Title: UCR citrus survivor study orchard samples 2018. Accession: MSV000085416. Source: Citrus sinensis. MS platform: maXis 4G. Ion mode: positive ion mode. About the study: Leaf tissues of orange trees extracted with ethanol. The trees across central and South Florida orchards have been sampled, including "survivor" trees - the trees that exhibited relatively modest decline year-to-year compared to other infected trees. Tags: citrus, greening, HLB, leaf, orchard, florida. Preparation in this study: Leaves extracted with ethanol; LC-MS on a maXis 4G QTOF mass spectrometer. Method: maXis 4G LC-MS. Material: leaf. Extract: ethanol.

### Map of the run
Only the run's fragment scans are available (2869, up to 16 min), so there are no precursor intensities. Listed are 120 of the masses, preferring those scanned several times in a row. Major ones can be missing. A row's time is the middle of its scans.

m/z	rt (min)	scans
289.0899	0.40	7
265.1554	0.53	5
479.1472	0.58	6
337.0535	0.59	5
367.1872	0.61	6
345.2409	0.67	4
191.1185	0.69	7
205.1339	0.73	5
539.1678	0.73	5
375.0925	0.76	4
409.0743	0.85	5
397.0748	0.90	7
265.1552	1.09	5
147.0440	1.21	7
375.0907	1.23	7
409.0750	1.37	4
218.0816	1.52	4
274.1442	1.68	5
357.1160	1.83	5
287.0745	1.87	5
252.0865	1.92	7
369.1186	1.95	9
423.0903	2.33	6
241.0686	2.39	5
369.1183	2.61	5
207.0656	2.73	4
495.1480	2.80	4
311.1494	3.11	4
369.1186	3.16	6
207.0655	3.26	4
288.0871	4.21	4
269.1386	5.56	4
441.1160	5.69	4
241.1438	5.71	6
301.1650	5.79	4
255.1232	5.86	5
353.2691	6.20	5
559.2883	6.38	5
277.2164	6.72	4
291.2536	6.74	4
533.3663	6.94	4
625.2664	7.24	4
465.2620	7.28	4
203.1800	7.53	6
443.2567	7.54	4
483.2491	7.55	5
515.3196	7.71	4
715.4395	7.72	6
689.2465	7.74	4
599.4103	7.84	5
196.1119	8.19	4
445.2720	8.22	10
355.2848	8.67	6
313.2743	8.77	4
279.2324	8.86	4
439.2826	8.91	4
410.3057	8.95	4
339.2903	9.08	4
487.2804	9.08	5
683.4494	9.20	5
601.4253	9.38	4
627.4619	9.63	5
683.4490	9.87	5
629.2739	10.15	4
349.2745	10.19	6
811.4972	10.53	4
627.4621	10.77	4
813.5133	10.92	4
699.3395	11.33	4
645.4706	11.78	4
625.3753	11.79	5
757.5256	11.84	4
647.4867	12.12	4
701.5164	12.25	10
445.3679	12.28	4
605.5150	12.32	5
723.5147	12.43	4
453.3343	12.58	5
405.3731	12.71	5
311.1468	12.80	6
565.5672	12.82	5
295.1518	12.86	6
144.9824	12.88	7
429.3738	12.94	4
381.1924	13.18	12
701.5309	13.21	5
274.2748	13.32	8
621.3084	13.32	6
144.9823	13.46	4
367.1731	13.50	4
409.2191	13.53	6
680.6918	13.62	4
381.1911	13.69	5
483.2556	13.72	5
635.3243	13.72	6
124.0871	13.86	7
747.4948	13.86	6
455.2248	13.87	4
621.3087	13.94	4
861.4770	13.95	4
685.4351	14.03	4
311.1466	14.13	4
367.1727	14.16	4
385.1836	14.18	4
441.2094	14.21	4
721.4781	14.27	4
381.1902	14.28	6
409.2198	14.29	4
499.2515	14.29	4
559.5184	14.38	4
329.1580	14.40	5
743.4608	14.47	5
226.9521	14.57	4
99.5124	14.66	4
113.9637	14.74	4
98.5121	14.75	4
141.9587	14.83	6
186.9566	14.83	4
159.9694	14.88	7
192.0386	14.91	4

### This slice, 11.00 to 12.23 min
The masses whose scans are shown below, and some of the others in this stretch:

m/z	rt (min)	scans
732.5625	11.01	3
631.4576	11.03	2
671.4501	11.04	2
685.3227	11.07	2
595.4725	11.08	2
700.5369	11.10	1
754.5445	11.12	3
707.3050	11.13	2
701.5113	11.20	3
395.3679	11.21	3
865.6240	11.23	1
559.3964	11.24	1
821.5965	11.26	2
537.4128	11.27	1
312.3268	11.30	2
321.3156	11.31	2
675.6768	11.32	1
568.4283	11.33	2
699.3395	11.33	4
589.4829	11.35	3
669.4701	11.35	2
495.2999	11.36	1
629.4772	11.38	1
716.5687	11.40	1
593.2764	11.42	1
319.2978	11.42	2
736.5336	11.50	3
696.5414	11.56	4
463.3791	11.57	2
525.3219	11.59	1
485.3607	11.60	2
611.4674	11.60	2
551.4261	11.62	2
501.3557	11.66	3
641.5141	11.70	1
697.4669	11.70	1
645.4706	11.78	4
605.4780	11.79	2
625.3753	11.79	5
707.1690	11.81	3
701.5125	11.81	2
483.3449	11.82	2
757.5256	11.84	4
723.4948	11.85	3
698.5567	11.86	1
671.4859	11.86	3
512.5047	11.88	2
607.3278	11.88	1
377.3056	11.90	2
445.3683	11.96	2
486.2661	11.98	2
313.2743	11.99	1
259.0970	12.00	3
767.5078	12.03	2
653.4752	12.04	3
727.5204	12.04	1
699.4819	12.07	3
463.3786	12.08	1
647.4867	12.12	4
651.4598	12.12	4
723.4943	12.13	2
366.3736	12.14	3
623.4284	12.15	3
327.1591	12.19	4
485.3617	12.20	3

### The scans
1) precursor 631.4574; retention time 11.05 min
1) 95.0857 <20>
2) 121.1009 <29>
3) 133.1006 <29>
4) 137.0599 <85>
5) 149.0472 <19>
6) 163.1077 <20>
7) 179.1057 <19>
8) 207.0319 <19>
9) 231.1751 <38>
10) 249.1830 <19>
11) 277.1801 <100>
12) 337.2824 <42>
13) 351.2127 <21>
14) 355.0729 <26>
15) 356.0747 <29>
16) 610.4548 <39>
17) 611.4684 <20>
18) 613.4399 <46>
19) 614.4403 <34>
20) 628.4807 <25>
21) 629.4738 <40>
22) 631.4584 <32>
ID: The ion is C38H63O7+.

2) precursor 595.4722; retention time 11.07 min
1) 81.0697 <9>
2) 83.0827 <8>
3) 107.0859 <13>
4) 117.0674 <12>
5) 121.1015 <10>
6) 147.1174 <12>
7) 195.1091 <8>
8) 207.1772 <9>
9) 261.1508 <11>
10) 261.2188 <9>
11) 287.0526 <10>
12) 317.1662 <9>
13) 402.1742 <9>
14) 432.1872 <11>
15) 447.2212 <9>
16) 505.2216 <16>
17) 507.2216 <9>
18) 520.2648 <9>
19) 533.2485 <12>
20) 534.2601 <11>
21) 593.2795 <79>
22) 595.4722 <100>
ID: Best ion formula, uncertain: C39H63O4+. This scan alone may not settle the call.

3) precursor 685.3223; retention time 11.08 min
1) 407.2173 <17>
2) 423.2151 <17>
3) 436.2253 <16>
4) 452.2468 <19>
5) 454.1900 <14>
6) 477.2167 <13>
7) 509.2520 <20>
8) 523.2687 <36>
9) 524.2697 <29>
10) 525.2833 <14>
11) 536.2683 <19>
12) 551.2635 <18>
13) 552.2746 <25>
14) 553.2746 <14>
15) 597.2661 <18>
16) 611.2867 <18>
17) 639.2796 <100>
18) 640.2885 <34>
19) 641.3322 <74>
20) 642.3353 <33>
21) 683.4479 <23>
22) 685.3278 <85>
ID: Precursor loses CO2 to 641.3322, C2H6O to 639.2796, C6H10O5 to 523.2687. No formula scored well. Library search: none.

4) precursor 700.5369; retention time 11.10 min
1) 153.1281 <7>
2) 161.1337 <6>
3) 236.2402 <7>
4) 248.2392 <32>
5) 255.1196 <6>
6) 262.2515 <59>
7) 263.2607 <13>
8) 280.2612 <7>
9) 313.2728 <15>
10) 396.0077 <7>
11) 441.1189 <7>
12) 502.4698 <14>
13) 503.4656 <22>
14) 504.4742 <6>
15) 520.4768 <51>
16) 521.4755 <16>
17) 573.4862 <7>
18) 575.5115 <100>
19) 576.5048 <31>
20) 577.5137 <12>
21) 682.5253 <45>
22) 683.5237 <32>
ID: Precursor loses H2O to 682.5253. The ion is C39H74NO9+. This scan alone may not settle the call.

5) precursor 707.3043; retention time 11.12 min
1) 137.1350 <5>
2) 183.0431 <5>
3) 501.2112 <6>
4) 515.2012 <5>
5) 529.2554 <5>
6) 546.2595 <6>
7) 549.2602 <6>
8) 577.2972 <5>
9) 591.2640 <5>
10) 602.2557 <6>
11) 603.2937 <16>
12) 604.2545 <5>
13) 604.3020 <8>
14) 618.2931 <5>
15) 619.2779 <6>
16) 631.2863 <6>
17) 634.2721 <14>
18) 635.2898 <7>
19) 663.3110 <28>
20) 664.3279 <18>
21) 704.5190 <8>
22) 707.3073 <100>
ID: Best ion formula, uncertain: C37H48NaO12+.

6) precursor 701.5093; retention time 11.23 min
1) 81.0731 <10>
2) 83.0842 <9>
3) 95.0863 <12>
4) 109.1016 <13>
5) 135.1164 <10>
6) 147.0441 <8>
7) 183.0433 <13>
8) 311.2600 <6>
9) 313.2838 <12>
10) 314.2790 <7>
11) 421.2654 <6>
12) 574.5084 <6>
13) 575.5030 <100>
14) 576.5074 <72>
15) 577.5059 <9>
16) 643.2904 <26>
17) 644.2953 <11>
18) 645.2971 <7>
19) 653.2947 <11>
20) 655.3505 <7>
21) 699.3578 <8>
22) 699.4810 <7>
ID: Likely formula C39H73O8P ([M+H]+, ion C39H74O8P+). This scan alone may not settle the call.
Ranked candidates for C39H73O8P [M+H]+: 0.16 1-palmitoyl-2-linoleoyl-glycero-3-phosphoethanol, CCCCCC=CCC=CCCCCCCCC(=O)OC(COC(=O)CCCCCCCCCCCCCCC)COP(=O)(O)OCC | 0.04 CCCCCC=CCC=CCCCCCCCC(=O)OCC(COP(=O)(O)OCC)OC(=O)CCCCCCCCCCCCCCC | 0.03 CCCC=CCCCCCCCC(=O)OCC(COP(=O)(O)OCC)OC(=O)CCCCCCCCCC=CCCCCCCCCC | 0.03 CCCCCCCC=CCCCCCCCC(=O)OCC(COP(=O)(O)OCC)OC(=O)CCCCCCCC=CCCCCCCC | 0.74 other

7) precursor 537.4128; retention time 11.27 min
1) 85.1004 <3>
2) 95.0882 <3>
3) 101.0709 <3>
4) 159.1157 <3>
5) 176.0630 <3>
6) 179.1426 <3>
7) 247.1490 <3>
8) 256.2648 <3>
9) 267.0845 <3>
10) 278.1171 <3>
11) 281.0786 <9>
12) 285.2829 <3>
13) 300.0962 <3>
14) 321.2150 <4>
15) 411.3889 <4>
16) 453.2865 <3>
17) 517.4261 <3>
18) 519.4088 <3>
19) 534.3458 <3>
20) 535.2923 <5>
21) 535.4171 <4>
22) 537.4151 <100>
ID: The ion is C30H58NaO6+. This ion alone may not settle the call.

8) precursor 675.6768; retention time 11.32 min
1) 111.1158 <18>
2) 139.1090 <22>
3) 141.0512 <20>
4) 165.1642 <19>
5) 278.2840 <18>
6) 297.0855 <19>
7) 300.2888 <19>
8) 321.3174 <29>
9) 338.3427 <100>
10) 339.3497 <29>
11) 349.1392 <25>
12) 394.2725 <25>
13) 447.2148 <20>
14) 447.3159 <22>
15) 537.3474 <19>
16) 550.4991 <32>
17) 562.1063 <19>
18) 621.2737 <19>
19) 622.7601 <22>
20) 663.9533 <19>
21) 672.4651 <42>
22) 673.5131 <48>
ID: Best ion formula, uncertain: C44H87N2O2+. This scan alone may not settle the call. Some main peaks are unassigned, so the spectrum may be mixed.

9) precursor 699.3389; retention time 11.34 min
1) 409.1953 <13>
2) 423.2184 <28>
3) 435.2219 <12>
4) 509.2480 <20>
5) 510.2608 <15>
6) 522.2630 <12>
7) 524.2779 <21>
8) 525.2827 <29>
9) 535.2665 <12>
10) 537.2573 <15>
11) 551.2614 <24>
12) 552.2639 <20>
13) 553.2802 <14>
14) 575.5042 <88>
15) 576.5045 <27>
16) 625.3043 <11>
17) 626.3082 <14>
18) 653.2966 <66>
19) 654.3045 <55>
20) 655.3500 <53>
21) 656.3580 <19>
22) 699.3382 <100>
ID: Precursor loses CO2 to 655.3500, C2H6O to 653.2966, C6H10O4 to 553.2802. No formula scored well. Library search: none.

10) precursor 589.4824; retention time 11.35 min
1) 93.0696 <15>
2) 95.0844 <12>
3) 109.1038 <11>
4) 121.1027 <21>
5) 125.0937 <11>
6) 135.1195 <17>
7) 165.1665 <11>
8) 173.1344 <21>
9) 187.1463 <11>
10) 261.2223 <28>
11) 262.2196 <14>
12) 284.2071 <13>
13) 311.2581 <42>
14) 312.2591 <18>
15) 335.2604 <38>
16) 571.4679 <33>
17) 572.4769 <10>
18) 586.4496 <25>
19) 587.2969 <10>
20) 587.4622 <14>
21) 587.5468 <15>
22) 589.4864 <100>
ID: Likely formula C37H64O5 ([M+H]+, ion C37H65O5+).

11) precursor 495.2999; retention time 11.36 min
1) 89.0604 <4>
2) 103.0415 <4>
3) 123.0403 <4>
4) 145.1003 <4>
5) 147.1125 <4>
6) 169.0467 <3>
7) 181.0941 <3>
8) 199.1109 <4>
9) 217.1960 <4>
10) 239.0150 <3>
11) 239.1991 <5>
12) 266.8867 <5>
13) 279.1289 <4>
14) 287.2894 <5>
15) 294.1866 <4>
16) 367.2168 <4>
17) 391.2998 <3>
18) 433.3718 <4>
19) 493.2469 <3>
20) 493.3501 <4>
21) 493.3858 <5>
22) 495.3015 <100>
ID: The ion is C29H45NaO3P+. This ion alone may not settle the call.

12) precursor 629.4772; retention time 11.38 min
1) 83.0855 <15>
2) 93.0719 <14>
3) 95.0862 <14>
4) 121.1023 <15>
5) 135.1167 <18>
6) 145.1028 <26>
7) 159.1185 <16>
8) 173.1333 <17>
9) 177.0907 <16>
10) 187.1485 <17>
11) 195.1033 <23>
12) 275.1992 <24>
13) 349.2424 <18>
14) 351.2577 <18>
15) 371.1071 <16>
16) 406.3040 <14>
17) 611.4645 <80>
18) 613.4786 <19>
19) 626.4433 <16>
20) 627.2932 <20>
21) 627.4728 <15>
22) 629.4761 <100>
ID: Best ion formula, uncertain: C39H65O6+. This scan alone may not settle the call.

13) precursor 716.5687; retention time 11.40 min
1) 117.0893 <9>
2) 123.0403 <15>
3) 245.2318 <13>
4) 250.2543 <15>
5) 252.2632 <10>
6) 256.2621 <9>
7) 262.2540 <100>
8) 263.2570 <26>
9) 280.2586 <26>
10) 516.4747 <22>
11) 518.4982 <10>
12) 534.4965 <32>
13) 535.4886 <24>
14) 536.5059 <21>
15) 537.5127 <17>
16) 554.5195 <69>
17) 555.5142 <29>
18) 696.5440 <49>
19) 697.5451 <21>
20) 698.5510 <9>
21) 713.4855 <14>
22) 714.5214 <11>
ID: Precursor loses C6H12O6 to 536.5059. The ion is C40H78NO9+. This scan alone may not settle the call.

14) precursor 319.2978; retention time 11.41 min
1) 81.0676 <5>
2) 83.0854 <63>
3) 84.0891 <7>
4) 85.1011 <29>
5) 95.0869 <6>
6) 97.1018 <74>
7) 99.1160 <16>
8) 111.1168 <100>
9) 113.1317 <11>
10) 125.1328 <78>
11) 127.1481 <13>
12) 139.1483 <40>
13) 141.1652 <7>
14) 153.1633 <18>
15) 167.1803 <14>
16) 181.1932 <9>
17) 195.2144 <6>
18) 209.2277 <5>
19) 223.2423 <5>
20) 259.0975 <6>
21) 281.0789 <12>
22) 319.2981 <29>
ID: Fragments with one fitting formula: 139.1483 C10H19+, 125.1328 C9H17+, 111.1168 C8H15+, 97.1018 C7H13+, 83.0854 C6H11+. Formula candidates: C20H40NaO+, score 0.08. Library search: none.

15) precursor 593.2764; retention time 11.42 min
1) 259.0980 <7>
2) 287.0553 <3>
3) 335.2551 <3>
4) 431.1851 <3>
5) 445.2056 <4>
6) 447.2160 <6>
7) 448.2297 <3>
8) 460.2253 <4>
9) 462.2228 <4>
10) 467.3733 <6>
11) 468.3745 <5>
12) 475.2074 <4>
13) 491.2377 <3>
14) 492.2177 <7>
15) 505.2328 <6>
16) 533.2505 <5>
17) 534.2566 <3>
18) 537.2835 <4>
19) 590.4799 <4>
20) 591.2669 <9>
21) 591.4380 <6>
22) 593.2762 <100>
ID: Best ion formula, uncertain: C35H37N4O5+. This scan alone may not settle the call.

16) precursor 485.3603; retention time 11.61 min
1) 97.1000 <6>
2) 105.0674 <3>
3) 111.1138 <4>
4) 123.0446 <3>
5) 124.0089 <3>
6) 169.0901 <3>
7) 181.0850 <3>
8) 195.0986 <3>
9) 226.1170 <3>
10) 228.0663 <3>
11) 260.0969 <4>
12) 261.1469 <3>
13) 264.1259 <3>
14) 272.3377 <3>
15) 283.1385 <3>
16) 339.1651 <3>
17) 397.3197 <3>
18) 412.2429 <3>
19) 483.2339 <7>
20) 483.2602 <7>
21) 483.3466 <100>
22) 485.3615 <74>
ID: Best ion formula, uncertain: C29H50NaO4+. This ion alone may not settle the call.

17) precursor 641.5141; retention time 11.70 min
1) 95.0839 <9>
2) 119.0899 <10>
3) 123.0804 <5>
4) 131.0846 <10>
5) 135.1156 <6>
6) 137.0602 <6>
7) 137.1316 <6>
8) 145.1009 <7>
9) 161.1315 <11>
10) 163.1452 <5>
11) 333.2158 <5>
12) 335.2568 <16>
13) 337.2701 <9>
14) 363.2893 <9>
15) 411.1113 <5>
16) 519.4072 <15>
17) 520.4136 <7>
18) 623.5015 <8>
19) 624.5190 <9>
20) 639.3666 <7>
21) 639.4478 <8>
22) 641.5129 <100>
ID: Precursor loses H2O to 623.5015. The ion is C41H69O5+.

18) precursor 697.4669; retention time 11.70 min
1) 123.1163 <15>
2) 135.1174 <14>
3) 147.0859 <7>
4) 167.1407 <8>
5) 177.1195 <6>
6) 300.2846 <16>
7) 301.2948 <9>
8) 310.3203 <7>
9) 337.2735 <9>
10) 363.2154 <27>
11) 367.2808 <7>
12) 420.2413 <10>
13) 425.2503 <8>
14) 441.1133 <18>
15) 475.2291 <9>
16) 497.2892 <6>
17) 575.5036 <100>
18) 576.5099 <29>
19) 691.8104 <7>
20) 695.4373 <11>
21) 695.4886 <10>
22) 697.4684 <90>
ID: Fragments with one fitting formula: 135.1174 C10H15+, 123.1163 C9H15+. No formula scored well. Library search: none.

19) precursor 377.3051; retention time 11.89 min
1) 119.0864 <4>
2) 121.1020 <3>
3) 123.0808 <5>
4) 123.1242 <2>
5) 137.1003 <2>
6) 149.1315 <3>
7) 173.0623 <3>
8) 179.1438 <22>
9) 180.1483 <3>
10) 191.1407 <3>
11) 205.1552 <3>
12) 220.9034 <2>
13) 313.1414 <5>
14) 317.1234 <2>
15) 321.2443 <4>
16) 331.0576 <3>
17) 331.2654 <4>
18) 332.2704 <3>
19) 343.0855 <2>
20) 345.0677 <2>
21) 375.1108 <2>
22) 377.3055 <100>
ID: The ion is C24H41O3+.

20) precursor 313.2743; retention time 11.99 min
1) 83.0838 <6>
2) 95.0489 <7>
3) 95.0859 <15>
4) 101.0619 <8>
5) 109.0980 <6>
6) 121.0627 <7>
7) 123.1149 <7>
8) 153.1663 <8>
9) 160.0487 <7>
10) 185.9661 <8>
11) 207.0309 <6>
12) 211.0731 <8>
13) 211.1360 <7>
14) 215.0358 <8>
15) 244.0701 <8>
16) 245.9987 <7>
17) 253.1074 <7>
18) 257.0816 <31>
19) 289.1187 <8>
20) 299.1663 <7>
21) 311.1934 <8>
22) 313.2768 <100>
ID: Fragments with one fitting formula: 95.0859 C7H11+, 95.0489 C6H7O+. No formula scored well. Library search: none.

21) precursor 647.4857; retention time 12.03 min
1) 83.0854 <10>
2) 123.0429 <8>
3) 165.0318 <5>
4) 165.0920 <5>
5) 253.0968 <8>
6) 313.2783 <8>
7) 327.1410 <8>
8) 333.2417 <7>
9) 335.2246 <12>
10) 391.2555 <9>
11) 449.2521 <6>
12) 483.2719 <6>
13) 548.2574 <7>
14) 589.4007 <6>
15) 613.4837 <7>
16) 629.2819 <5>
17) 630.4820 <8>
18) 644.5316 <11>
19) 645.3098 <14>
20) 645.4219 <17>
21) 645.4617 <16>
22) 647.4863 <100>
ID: Best ion formula, uncertain: C37H68NaO7+. This scan alone may not settle the call.

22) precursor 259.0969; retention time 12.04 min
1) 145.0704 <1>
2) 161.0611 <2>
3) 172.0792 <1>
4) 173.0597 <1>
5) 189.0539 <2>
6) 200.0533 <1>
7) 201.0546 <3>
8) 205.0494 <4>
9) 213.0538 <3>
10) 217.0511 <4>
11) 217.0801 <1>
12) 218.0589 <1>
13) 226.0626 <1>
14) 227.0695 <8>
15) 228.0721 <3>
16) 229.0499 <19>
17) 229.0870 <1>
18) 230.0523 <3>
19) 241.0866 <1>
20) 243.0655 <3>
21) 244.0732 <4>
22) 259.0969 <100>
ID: Precursor loses CH4O to 227.0695, C2H6O to 213.0538. Likely formula C15H14O4 ([M+H]+, ion C15H15O4+). Likely class: Coumarins and derivatives.
Ranked candidates for C15H14O4 [M+H]+: 0.24 Xanthoxyletin, COc1c2c(cc3oc(=O)ccc13)OC(C)(C)C=C2 | 0.07 5-Methoxyseselin, COc1cc2c(c3oc(=O)ccc13)C=CC(C)(C)O2 | 0.69 other

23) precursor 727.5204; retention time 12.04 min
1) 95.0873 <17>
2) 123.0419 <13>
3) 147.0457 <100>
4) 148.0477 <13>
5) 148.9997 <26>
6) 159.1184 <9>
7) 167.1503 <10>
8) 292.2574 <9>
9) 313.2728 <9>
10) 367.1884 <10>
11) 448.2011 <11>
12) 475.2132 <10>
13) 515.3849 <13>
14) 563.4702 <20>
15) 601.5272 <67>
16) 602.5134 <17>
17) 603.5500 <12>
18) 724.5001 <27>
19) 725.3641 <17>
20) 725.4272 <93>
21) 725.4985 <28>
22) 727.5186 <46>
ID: No formula scored well. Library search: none.

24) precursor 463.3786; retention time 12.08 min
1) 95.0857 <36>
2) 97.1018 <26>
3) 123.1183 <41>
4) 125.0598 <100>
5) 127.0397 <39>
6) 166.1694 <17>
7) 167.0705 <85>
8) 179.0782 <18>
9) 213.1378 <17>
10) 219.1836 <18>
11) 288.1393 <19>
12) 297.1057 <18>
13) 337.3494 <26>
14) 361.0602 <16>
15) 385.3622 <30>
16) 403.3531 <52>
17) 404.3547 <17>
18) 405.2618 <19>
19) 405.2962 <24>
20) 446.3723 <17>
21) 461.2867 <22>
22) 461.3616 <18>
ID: The ion is C29H51O4+.

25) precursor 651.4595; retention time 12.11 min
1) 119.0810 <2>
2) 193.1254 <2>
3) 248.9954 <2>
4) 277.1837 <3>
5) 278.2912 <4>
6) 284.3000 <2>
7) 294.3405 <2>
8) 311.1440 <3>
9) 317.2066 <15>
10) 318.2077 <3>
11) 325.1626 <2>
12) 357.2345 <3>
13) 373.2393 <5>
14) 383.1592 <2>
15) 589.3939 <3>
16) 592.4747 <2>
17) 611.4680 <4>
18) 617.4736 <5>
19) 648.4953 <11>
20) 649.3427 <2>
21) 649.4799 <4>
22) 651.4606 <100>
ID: Best ion formula, uncertain: C39H64NaO6+. This ion alone may not settle the call.

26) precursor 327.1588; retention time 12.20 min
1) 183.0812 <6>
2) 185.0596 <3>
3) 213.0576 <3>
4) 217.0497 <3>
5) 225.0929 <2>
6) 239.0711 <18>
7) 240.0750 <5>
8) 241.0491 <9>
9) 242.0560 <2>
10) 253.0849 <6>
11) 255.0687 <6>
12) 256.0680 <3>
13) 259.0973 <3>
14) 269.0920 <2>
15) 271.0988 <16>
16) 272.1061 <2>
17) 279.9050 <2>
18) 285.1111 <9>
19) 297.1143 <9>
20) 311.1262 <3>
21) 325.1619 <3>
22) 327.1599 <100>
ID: Precursor loses C3H6 to 285.1111. The ion is C20H23O4+. This scan alone may not settle the call.

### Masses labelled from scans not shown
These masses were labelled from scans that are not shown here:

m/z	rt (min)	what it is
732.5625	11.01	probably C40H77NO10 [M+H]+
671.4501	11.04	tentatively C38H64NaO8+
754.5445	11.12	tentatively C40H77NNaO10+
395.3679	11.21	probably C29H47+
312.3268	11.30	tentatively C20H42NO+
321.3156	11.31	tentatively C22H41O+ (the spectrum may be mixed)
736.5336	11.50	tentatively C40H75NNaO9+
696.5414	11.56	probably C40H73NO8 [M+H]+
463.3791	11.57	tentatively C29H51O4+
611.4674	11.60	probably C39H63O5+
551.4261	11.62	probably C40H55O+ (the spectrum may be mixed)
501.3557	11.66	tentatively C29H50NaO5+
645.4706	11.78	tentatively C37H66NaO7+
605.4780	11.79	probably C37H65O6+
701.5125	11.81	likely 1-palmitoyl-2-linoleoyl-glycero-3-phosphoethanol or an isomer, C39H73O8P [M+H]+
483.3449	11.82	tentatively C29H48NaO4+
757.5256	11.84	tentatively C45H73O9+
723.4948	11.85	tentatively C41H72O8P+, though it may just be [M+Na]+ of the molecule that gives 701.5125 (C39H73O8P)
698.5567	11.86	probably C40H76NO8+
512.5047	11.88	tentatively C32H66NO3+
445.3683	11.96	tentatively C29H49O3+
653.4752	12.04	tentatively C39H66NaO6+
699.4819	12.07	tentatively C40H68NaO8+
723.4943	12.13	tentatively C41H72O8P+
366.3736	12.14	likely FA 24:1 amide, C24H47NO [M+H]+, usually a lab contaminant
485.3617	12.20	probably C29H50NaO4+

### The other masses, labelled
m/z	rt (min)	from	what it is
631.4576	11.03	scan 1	probably C38H63O7+
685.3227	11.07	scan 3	unassigned
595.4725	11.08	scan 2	tentatively C39H63O4+
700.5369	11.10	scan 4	probably C39H74NO9+
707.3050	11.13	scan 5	tentatively C37H48NaO12+
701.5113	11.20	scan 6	probably C39H73O8P [M+H]+
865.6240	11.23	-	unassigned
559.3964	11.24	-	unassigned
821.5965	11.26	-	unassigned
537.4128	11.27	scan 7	probably C30H58NaO6+
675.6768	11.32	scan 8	tentatively C44H87N2O2+ (the spectrum may be mixed)
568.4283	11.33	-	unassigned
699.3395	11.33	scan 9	unassigned
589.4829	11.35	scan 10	probably C37H64O5 [M+H]+
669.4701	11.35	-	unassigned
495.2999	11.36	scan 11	probably C29H45NaO3P+
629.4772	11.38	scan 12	tentatively C39H65O6+
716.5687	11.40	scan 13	probably C40H78NO9+
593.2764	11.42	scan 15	tentatively C35H37N4O5+
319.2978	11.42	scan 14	unassigned
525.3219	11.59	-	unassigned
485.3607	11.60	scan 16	tentatively C29H50NaO4+
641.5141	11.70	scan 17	probably C41H69O5+
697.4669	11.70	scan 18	unassigned
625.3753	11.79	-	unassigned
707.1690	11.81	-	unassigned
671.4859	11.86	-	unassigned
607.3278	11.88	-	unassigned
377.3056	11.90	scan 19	probably C24H41O3+
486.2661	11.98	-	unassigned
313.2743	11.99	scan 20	unassigned
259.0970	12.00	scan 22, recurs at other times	probably C15H14O4 [M+H]+ (perhaps background, or a peak's tail)
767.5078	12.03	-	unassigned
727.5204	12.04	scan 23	unassigned
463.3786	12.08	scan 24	probably C29H51O4+
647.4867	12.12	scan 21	tentatively C37H68NaO7+
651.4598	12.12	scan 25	tentatively C39H64NaO6+
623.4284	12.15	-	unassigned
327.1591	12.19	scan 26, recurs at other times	probably C20H23O4+ (perhaps background, or a peak's tail)